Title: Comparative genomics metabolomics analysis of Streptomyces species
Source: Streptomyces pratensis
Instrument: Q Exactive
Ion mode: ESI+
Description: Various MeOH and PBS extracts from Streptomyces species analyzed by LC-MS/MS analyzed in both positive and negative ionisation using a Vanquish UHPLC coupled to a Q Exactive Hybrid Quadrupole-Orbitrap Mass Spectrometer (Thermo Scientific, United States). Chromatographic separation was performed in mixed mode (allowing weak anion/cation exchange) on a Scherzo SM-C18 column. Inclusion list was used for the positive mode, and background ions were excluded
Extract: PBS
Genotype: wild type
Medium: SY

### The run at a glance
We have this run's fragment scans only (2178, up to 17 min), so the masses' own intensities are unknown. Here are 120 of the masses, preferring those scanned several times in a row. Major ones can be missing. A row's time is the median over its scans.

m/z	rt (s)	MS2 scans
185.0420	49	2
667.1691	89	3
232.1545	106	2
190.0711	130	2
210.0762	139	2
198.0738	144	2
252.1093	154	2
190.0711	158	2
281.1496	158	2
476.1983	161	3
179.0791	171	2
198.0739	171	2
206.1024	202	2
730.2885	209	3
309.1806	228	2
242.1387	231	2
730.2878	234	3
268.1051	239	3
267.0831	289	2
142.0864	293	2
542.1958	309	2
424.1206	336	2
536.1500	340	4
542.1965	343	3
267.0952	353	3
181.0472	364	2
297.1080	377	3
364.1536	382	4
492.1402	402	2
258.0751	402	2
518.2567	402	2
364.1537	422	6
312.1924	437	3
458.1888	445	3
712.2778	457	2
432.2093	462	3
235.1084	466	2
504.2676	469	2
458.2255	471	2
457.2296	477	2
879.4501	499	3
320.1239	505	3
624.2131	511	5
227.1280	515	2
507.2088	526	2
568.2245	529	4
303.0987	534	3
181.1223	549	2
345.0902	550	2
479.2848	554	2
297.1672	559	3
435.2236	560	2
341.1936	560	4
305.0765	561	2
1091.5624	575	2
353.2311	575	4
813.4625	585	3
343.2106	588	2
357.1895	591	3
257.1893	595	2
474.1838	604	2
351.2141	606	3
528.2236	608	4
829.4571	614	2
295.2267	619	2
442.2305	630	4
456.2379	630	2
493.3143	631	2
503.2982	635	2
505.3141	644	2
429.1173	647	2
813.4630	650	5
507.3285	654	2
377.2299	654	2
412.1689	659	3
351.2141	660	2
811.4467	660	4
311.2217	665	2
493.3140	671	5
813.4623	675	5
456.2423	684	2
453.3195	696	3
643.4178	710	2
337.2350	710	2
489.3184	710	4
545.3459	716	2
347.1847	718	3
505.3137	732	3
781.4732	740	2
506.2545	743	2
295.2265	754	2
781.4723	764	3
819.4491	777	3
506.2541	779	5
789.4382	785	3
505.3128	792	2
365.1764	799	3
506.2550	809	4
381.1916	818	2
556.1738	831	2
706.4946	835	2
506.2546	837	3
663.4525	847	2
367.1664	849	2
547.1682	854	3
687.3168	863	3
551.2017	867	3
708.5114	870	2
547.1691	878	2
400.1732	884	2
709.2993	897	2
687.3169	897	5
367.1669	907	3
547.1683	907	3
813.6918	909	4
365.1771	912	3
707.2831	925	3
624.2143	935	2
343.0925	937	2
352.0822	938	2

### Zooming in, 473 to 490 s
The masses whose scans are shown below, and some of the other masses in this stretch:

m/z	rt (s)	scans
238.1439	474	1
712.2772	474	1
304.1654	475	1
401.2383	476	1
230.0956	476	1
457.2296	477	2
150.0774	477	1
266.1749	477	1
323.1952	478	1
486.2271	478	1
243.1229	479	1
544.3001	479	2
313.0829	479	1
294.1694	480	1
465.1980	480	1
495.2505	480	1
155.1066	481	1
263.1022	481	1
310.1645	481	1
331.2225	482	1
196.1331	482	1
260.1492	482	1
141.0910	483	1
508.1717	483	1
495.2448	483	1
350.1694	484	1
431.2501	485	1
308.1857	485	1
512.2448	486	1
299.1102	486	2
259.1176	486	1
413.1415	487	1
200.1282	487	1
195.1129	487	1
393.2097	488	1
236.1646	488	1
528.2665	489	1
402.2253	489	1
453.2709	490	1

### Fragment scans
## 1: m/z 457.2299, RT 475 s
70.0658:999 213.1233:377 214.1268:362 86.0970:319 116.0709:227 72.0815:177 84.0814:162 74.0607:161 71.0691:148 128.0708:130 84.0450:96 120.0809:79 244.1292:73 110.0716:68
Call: Small ions: 128.0708 C6H10NO2+, 120.0809 C8H10N+, 116.0709 C5H10NO2+, 110.0716 C5H8N3+, 86.0970 C5H12N+, 84.0814 C5H10N+, 84.0450 C4H6NO+, 74.0607 C3H8NO+, 72.0815 C4H10N+, 70.0658 C4H8N+. Often a marker: 86.0970 (leucine or isoleucine immonium), 84.0814 (lysine or pipecolate immonium), 70.0658 (proline immonium); isomers are possible. Formula: undetermined. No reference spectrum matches.

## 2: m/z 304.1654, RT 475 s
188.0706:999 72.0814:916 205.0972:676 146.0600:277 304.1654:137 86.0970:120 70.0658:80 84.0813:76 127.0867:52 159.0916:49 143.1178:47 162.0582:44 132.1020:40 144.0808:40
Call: C16H21N3O3, seen as [M+H]+. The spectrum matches Val-trp, CC(C)C(N)C(=O)NC(Cc1c[nH]c2ccccc12)C(=O)O (MSI level 2). Belongs to Organic acids and derivatives / Carboxylic acids and derivatives.
Peaks: 70.0658 C4H8N+; 72.0814 C4H10N+ valine immonium; 84.0813 C5H10N+; 86.0970 C5H12N+; 127.0867 C6H11N2O+; 143.1178 C7H15N2O+; 144.0808 C10H10N+; 146.0600 C9H8NO+; 159.0916 C10H11N2+ tryptophan immonium; 188.0706 C11H10NO2+ (*C(Cc1c[nH]c2ccccc12)C(=O)O); 205.0972 C11H13N2O2+ (*NC(Cc1c[nH]c2ccccc12)C(=O)O); 304.1654 C16H22N3O3+ precursor

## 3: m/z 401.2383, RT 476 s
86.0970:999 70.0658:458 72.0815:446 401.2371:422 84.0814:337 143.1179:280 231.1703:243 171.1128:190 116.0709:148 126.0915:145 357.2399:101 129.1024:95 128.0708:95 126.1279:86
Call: Small ions: 171.1128 C8H15N2O2+, 143.1179 C7H15N2O+, 129.1024 C6H13N2O+, 128.0708 C6H10NO2+, 126.1279 C8H16N+, 126.0915 C7H12NO+, 116.0709 C5H10NO2+, 86.0970 C5H12N+, 84.0814 C5H10N+, 72.0815 C4H10N+, 70.0658 C4H8N+. Often a marker: 86.0970 (leucine or isoleucine immonium), 84.0814 (lysine or pipecolate immonium), 70.0658 (proline immonium); isomers are possible. Ranked ion formulas (unconfirmed): C18H33N4O6+, score 0.49. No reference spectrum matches.

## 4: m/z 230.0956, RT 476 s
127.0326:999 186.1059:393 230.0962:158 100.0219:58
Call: [M+H]+ of Ergothioneine (C9H15N3O2S); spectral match. C[N+](C)(C)C(Cc1c[nH]c(=S)[nH]1)C(=O)[O-].
Peaks: 100.0219 C4H6NS+; 127.0326 C5H7N2S+; 186.1059 C8H16N3S+ (CO2 lost); 230.0962 C9H16N3O2S+ precursor

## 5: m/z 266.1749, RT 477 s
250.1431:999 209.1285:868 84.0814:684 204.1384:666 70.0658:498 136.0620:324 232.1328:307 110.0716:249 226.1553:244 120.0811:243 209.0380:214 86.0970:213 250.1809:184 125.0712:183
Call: C15H24NO3+; most likely C15H23NO3 as [M+H]+. No structure assigned.
Peaks: 70.0658 C4H8N+; 84.0814 C5H10N+; 86.0970 C5H12N+; 120.0811 C8H10N+; 204.1384 C13H18NO+ (C2H6O2 lost); 232.1328 C14H18NO2+

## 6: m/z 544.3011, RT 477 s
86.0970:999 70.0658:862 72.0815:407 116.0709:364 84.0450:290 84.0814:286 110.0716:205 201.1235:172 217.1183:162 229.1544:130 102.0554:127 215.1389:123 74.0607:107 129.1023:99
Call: Small ions: 129.1023 C6H13N2O+, 116.0709 C5H10NO2+, 110.0716 C5H8N3+, 102.0554 C4H8NO2+, 86.0970 C5H12N+, 84.0814 C5H10N+, 84.0450 C4H6NO+, 74.0607 C3H8NO+, 72.0815 C4H10N+, 70.0658 C4H8N+. Often a marker: 110.0716 (histidine immonium), 86.0970 (leucine or isoleucine immonium), 84.0814 (lysine or pipecolate immonium); isomers are possible. Ranked ion formulas (unconfirmed): C29H42N3O7+, score 0.27. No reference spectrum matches.

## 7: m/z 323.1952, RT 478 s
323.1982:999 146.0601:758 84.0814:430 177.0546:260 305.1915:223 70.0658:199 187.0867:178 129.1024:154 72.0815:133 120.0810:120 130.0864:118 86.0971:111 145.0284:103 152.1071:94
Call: Small ions: 152.1071 C9H14NO+, 130.0864 C6H12NO2+, 129.1024 C6H13N2O+, 120.0810 C8H10N+, 86.0971 C5H12N+, 84.0814 C5H10N+, 72.0815 C4H10N+, 70.0658 C4H8N+. Often a marker: 120.0810 (phenylalanine immonium), 84.0814 (lysine or pipecolate immonium), 70.0658 (proline immonium); isomers are possible. Formula: undetermined. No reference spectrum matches.

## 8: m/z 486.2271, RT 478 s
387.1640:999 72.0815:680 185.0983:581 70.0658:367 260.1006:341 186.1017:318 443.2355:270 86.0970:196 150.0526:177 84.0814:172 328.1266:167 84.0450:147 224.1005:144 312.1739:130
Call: Small ions: 86.0970 C5H12N+, 84.0814 C5H10N+, 84.0450 C4H6NO+, 72.0815 C4H10N+, 70.0658 C4H8N+. Often a marker: 86.0970 (leucine or isoleucine immonium), 84.0814 (lysine or pipecolate immonium), 70.0658 (proline immonium); isomers are possible. Formula: undetermined. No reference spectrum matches.

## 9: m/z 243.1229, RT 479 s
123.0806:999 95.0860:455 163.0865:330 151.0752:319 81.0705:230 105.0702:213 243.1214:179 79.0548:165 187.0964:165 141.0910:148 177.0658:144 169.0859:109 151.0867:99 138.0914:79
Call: The ion is C12H19O5+.
Peaks: 79.0548 C6H7+; 81.0705 C6H9+; 95.0860 C7H11+; 105.0702 C8H9+; 123.0806 C8H11O+; 141.0910 C8H13O2+; 151.0752 C9H11O2+ (C3H8O3 lost); 169.0859 C9H13O3+ (C3H6O2 lost); 187.0964 C9H15O4+ (C3H4O lost); 243.1214 C12H19O5+ precursor

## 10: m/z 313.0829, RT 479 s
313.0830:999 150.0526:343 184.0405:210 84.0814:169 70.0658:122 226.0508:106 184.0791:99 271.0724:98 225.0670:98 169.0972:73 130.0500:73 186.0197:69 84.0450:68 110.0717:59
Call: Precursor loses C2H2O to 271.0724, C5H7NO3 to 184.0405. Small ions: 130.0500 C5H8NO3+, 110.0717 C5H8N3+, 84.0814 C5H10N+, 84.0450 C4H6NO+, 70.0658 C4H8N+. Often a marker: 110.0717 (histidine immonium), 84.0814 (lysine or pipecolate immonium), 84.0450 (glutamate or glutamine fragment); isomers are possible. Ranked ion formulas (unconfirmed): C11H18N2NaO5S+, score 0.12. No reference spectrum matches.

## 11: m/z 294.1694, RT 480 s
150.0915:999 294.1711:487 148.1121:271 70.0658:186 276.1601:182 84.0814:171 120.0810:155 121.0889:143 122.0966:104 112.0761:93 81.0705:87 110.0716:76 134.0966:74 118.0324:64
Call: The ion is C16H24NO4+.
Peaks: 70.0658 C4H8N+; 81.0705 C6H9+; 84.0814 C5H10N+; 112.0761 C6H10NO+; 120.0810 C8H10N+; 121.0889 C8H11N+•; 122.0966 C8H12N+; 134.0966 C9H12N+; 148.1121 C10H14N+; 150.0915 C9H12NO+; 276.1601 C16H22NO3+ (H2O lost); 294.1711 C16H24NO4+ precursor

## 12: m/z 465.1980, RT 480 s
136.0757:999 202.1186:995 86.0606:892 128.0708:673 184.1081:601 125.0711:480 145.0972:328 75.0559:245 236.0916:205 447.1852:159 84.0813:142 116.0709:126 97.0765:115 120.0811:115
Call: Best ion formula, uncertain: C21H29N4O8+.
Peaks: 75.0559 C2H7N2O+; 84.0813 C5H10N+; 86.0606 C4H8NO+; 97.0765 C5H9N2+; 116.0709 C5H10NO2+; 120.0811 C8H10N+; 125.0711 C6H9N2O+; 128.0708 C6H10NO2+; 136.0757 C8H10NO+; 145.0972 C6H13N2O2+; 184.1081 C8H14N3O2+; 202.1186 C8H16N3O3+; 236.0916 C12H14NO4+

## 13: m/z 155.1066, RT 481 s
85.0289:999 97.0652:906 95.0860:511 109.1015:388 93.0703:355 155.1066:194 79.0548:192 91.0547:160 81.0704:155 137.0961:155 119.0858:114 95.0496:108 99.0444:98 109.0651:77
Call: C9H15O2+; most likely C9H14O2 as [M+H]+. No structure assigned.
Peaks: 79.0548 C6H7+ (C3H8O2 lost); 81.0704 C6H9+ (C3H6O2 lost); 85.0289 C4H5O2+ (C5H10 lost); 91.0547 C7H7+; 93.0703 C7H9+ (C2H6O2 lost); 95.0496 C6H7O+ (C3H8O lost); 95.0860 C7H11+ (C2H4O2 lost); 97.0652 C6H9O+ (C3H6O lost); 99.0444 C5H7O2+ (C4H8 lost); 109.0651 C7H9O+ (C2H6O lost); 109.1015 C8H13+ (CH2O2 lost); 119.0858 C9H11+ (2 H2O lost); 137.0961 C9H13O+ (H2O lost); 155.1066 C9H15O2+ precursor
Possible structures for C9H14O2 [M+H]+ (probability): 5-pent-1-enyloxolan-2-one, CCCC=CC1CCC(=O)O1, p=0.07; 5-(3-methylbut-1-enyl)oxolan-2-one, CC(C)C=CC1CCC(=O)O1, p=0.04; other, p=0.89

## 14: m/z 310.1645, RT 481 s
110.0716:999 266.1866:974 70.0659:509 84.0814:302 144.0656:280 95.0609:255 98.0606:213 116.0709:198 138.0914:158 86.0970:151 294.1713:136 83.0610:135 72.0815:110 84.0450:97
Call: Small ions: 144.0656 C6H10NO3+, 138.0914 C8H12NO+, 116.0709 C5H10NO2+, 110.0716 C5H8N3+, 98.0606 C5H8NO+, 95.0609 C5H7N2+, 86.0970 C5H12N+, 84.0814 C5H10N+, 84.0450 C4H6NO+, 83.0610 C4H7N2+, 72.0815 C4H10N+. Often a marker: 110.0716 (histidine immonium), 86.0970 (leucine or isoleucine immonium), 84.0814 (lysine or pipecolate immonium); isomers are possible. Formula: undetermined. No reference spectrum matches.

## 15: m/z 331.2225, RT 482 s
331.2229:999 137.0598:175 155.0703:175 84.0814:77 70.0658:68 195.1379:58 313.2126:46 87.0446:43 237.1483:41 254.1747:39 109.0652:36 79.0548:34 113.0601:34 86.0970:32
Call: Best ion formula, uncertain: C16H31N2O5+.
Peaks: 70.0658 C4H8N+; 79.0548 C6H7+; 84.0814 C5H10N+; 86.0970 C5H12N+; 87.0446 C4H7O2+; 109.0652 C7H9O+; 113.0601 C6H9O2+; 137.0598 C8H9O2+; 155.0703 C8H11O3+; 195.1379 C12H19O2+; 237.1483 C14H21O3+; 254.1747 C14H24NO3+ (C2H7NO2 lost); 313.2126 C16H29N2O4+ (H2O lost); 331.2229 C16H31N2O5+ precursor

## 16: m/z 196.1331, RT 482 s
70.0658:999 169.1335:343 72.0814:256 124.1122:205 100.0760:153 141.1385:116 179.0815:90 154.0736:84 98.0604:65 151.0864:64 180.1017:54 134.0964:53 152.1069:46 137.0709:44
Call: The ion is C11H18NO2+.
Peaks: 70.0658 C4H8N+; 72.0814 C4H10N+; 98.0604 C5H8NO+ (C6H10O lost); 100.0760 C5H10NO+ (C6H8O lost); 124.1122 C8H14N+ (C3H4O2 lost); 134.0964 C9H12N+ (C2H6O2 lost); 152.1069 C9H14NO+ (C2H4O lost); 180.1017 C10H14NO2+ (CH4 lost)

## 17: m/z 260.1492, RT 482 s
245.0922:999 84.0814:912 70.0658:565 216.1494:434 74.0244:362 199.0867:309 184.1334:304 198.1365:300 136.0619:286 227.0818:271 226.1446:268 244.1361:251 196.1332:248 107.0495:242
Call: C12H22NO5+; most likely C12H21NO5 as [M+H]+. No structure assigned.
Peaks: 70.0658 C4H8N+; 74.0244 C2H4NO2+; 84.0814 C5H10N+; 107.0495 C7H7O+; 184.1334 C10H18NO2+ (C2H4O3 lost); 196.1332 C11H18NO2+ (CH2O2 + H2O lost)

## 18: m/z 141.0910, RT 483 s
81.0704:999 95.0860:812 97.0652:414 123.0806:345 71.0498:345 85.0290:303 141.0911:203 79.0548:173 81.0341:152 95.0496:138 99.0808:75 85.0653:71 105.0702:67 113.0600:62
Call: The ion is C8H13O2+.
Peaks: 71.0498 C4H7O+ (C4H6O lost); 79.0548 C6H7+ (C2H6O2 lost); 81.0341 C5H5O+ (C3H8O lost); 81.0704 C6H9+ (C2H4O2 lost); 85.0290 C4H5O2+ (C4H8 lost); 85.0653 C5H9O+ (C3H4O lost); 95.0496 C6H7O+ (C2H6O lost); 95.0860 C7H11+ (CH2O2 lost); 97.0652 C6H9O+ (C2H4O lost); 99.0808 C6H11O+ (C2H2O lost); 105.0702 C8H9+ (2 H2O lost); 113.0600 C6H9O2+ (C2H4 lost); 123.0806 C8H11O+ (H2O lost); 141.0911 C8H13O2+ precursor
Possible structures (probability): 3-(oxan-2-yl)propanoic acid, O=C(O)CCC1CCCCO1 as [M+H-H2O]+, p=0.22; Dimedone, CC1(C)CC(=O)CC(=O)C1 as [M+H]+, p=0.10; 5-(1-hydroxy-2-methylpropyl)oxolan-2-one, CC(C)C(O)C1CCC(=O)O1 as [M+H-H2O]+, p=0.06; other, p=0.62

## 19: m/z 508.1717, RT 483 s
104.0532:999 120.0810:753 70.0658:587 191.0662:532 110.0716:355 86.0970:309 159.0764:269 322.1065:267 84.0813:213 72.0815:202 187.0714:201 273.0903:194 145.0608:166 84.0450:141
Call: Small ions: 159.0764 C6H11N2O3+, 145.0608 C5H9N2O3+, 120.0810 C8H10N+, 110.0716 C5H8N3+, 86.0970 C5H12N+, 84.0813 C5H10N+, 84.0450 C4H6NO+, 72.0815 C4H10N+, 70.0658 C4H8N+. Often a marker: 120.0810 (phenylalanine immonium), 110.0716 (histidine immonium), 86.0970 (leucine or isoleucine immonium); isomers are possible. Formula: undetermined. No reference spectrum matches.

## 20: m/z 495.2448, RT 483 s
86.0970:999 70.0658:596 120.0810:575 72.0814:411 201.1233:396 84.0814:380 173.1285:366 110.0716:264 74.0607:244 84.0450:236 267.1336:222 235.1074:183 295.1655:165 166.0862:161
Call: C23H35N4O8+; most likely C23H34N4O8 as [M+H]+. No structure assigned. Class: Polypeptides.
Peaks: 70.0658 C4H8N+; 72.0814 C4H10N+; 74.0607 C3H8NO+; 84.0450 C4H6NO+; 84.0814 C5H10N+; 86.0970 C5H12N+; 110.0716 C5H8N3+; 120.0810 C8H10N+; 166.0862 C9H12NO2+; 173.1285 C8H17N2O2+; 201.1233 C9H17N2O3+; 235.1074 C12H15N2O3+; 267.1336 C13H19N2O4+; 295.1655 C15H23N2O4+

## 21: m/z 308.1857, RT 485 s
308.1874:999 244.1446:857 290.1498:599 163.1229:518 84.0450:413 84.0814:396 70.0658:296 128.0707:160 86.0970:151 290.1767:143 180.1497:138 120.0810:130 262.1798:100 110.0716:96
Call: Best ion formula, uncertain: C17H26NO4+.

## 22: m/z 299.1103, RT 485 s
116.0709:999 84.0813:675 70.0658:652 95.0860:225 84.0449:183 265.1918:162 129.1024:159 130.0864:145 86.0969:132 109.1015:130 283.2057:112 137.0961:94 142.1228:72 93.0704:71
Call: Small ions: 137.0961 C9H13O+, 130.0864 C6H12NO2+, 129.1024 C6H13N2O+, 116.0709 C5H10NO2+, 109.1015 C8H13+, 95.0860 C7H11+, 93.0704 C7H9+, 86.0969 C5H12N+, 84.0813 C5H10N+, 84.0449 C4H6NO+, 70.0658 C4H8N+. Often a marker: 84.0813 (lysine or pipecolate immonium), 84.0449 (glutamate or glutamine fragment), 70.0658 (proline immonium); isomers are possible. Ranked ion formulas (unconfirmed): C10H15N6O5+, score 0.14. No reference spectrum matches.

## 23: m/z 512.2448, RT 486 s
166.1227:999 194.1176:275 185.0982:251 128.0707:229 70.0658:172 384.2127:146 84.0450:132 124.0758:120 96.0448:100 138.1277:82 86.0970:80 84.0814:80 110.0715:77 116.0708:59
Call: Small ions: 166.1227 C10H16NO+, 138.1277 C9H16N+, 128.0707 C6H10NO2+, 124.0758 C7H10NO+, 116.0708 C5H10NO2+, 110.0715 C5H8N3+, 96.0448 C5H6NO+, 86.0970 C5H12N+, 84.0814 C5H10N+, 84.0450 C4H6NO+, 70.0658 C4H8N+. Often a marker: 70.0658 (proline immonium); isomers are possible. Formula: undetermined. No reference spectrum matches.

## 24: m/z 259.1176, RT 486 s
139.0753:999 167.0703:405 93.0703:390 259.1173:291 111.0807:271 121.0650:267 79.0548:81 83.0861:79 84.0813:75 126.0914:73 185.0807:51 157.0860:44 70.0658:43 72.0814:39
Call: C12H19O6+; most likely C12H18O6 as [M+H]+. No structure assigned.
Peaks: 79.0548 C6H7+; 83.0861 C6H11+; 93.0703 C7H9+; 111.0807 C7H11O+; 121.0650 C8H9O+; 139.0753 C8H11O2+; 157.0860 C8H13O3+; 167.0703 C9H11O3+ (C3H8O3 lost); 185.0807 C9H13O4+ (C3H6O2 lost); 259.1173 C12H19O6+ precursor

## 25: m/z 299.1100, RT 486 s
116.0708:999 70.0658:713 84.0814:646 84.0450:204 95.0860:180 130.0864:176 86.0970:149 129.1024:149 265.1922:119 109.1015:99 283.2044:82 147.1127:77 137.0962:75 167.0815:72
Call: Small ions: 167.0815 C8H11N2O2+, 147.1127 C6H15N2O2+, 137.0962 C9H13O+, 130.0864 C6H12NO2+, 129.1024 C6H13N2O+, 116.0708 C5H10NO2+, 109.1015 C8H13+, 95.0860 C7H11+, 86.0970 C5H12N+, 84.0814 C5H10N+, 84.0450 C4H6NO+, 70.0658 C4H8N+. Often a marker: 84.0814 (lysine or pipecolate immonium), 84.0450 (glutamate or glutamine fragment), 70.0658 (proline immonium); isomers are possible. Ranked ion formulas (unconfirmed): C10H15N6O5+, score 0.41. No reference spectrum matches.

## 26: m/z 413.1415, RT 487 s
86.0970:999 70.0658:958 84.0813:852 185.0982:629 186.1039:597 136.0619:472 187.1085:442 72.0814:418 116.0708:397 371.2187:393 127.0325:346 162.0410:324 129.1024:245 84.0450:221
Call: [M+H]+ of C15H20N6O8; a weak lead is N6-Threonylcarbamoyladenosine, CC(O)C(NC(=O)Nc1ncnc2c1ncn2C1OC(CO)C(O)C1O)C(=O)O or something close to it.
Peaks: 70.0658 C4H8N+; 72.0814 C4H10N+; 84.0450 C4H6NO+; 84.0813 C5H10N+; 86.0970 C5H12N+; 116.0708 C5H10NO2+; 129.1024 C6H13N2O+; 136.0619 C5H6N5+; 187.1085 C8H15N2O3+
Possible structures for C15H20N6O8 [M+H]+ (probability): N6-Threonylcarbamoyladenosine, CC(O)C(NC(=O)Nc1ncnc2c1ncn2C1OC(CO)C(O)C1O)C(=O)O, p=0.34; other, p=0.66

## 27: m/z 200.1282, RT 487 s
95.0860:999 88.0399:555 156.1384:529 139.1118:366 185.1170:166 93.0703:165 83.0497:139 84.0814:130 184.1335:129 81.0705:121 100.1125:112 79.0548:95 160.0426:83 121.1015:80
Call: C10H18NO3+; most likely C10H17NO3 as [M+H]+. No structure assigned.
Peaks: 79.0548 C6H7+; 81.0705 C6H9+; 83.0497 C5H7O+; 84.0814 C5H10N+; 88.0399 C3H6NO2+; 93.0703 C7H9+; 95.0860 C7H11+; 100.1125 C6H14N+; 121.1015 C9H13+ (CH5NO3 lost); 139.1118 C9H15O+ (CH3NO2 lost); 156.1384 C9H18NO+ (CO2 lost)

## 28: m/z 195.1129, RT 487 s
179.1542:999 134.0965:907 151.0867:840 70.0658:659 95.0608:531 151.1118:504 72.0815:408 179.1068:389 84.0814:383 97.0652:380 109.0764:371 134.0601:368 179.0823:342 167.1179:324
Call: Best ion formula, uncertain: C10H15N2O2+.
Peaks: 70.0658 C4H8N+; 72.0815 C4H10N+; 84.0814 C5H10N+; 95.0608 C5H7N2+; 97.0652 C6H9O+ (C4H6N2O lost); 109.0764 C6H9N2+ (C4H6O2 lost); 134.0601 C8H8NO+ (C2H7NO lost); 134.0965 C9H12N+ (CH3NO2 lost); 151.0867 C8H11N2O+ (C2H4O lost); 167.1179 C9H15N2O+ (CO lost); 179.0823 C9H11N2O2+ (CH4 lost)

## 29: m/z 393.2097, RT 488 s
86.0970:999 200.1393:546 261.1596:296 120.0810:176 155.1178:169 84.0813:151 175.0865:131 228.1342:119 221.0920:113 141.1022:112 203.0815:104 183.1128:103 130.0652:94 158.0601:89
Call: Small ions: 155.1178 C8H15N2O+, 141.1022 C7H13N2O+, 130.0652 C9H8N+, 120.0810 C8H10N+, 86.0970 C5H12N+, 84.0813 C5H10N+. Often a marker: 120.0810 (phenylalanine immonium), 86.0970 (leucine or isoleucine immonium), 84.0813 (lysine or pipecolate immonium); isomers are possible. Ranked ion formulas (unconfirmed): C14H29N6O7+, score 0.19. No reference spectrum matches.

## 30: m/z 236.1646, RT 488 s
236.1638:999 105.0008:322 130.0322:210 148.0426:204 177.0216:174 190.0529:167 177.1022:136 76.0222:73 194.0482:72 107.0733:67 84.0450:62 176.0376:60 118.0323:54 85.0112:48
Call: Best ion formula, uncertain: C14H22NO2+.

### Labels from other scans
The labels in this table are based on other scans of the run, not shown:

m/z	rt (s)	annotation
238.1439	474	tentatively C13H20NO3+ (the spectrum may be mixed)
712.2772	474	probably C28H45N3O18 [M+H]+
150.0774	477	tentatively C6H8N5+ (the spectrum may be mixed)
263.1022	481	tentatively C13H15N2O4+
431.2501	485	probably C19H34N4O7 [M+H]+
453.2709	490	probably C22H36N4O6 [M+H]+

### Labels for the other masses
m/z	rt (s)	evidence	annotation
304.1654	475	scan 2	putatively Val-trp, C16H21N3O3 [M+H]+
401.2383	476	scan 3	unlabelled
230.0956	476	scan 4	putatively Ergothioneine, C9H15N3O2S [M+H]+
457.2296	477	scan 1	unlabelled
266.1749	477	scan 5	probably C15H23NO3 [M+H]+
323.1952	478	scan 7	unlabelled
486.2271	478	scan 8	unlabelled
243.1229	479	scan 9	C12H19O5+
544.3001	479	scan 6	unlabelled
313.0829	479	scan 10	unlabelled
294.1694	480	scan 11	C16H24NO4+
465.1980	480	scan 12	tentatively C21H29N4O8+
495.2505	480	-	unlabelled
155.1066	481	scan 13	probably C9H14O2 [M+H]+
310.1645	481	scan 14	unlabelled
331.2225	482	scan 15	tentatively C16H31N2O5+
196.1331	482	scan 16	C11H18NO2+
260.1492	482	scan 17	probably C12H21NO5 [M+H]+
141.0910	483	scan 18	C8H13O2+
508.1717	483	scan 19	unlabelled
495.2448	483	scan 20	probably C23H34N4O8 [M+H]+
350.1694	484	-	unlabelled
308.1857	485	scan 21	tentatively C17H26NO4+
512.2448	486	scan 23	unlabelled
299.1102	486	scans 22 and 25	unlabelled
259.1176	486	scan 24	probably C12H18O6 [M+H]+
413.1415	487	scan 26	tentatively N6-Threonylcarbamoyladenosine or an isomer, C15H20N6O8 [M+H]+
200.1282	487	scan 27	probably C10H17NO3 [M+H]+
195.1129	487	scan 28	tentatively C10H15N2O2+
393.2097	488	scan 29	unlabelled
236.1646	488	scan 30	tentatively C14H22NO2+
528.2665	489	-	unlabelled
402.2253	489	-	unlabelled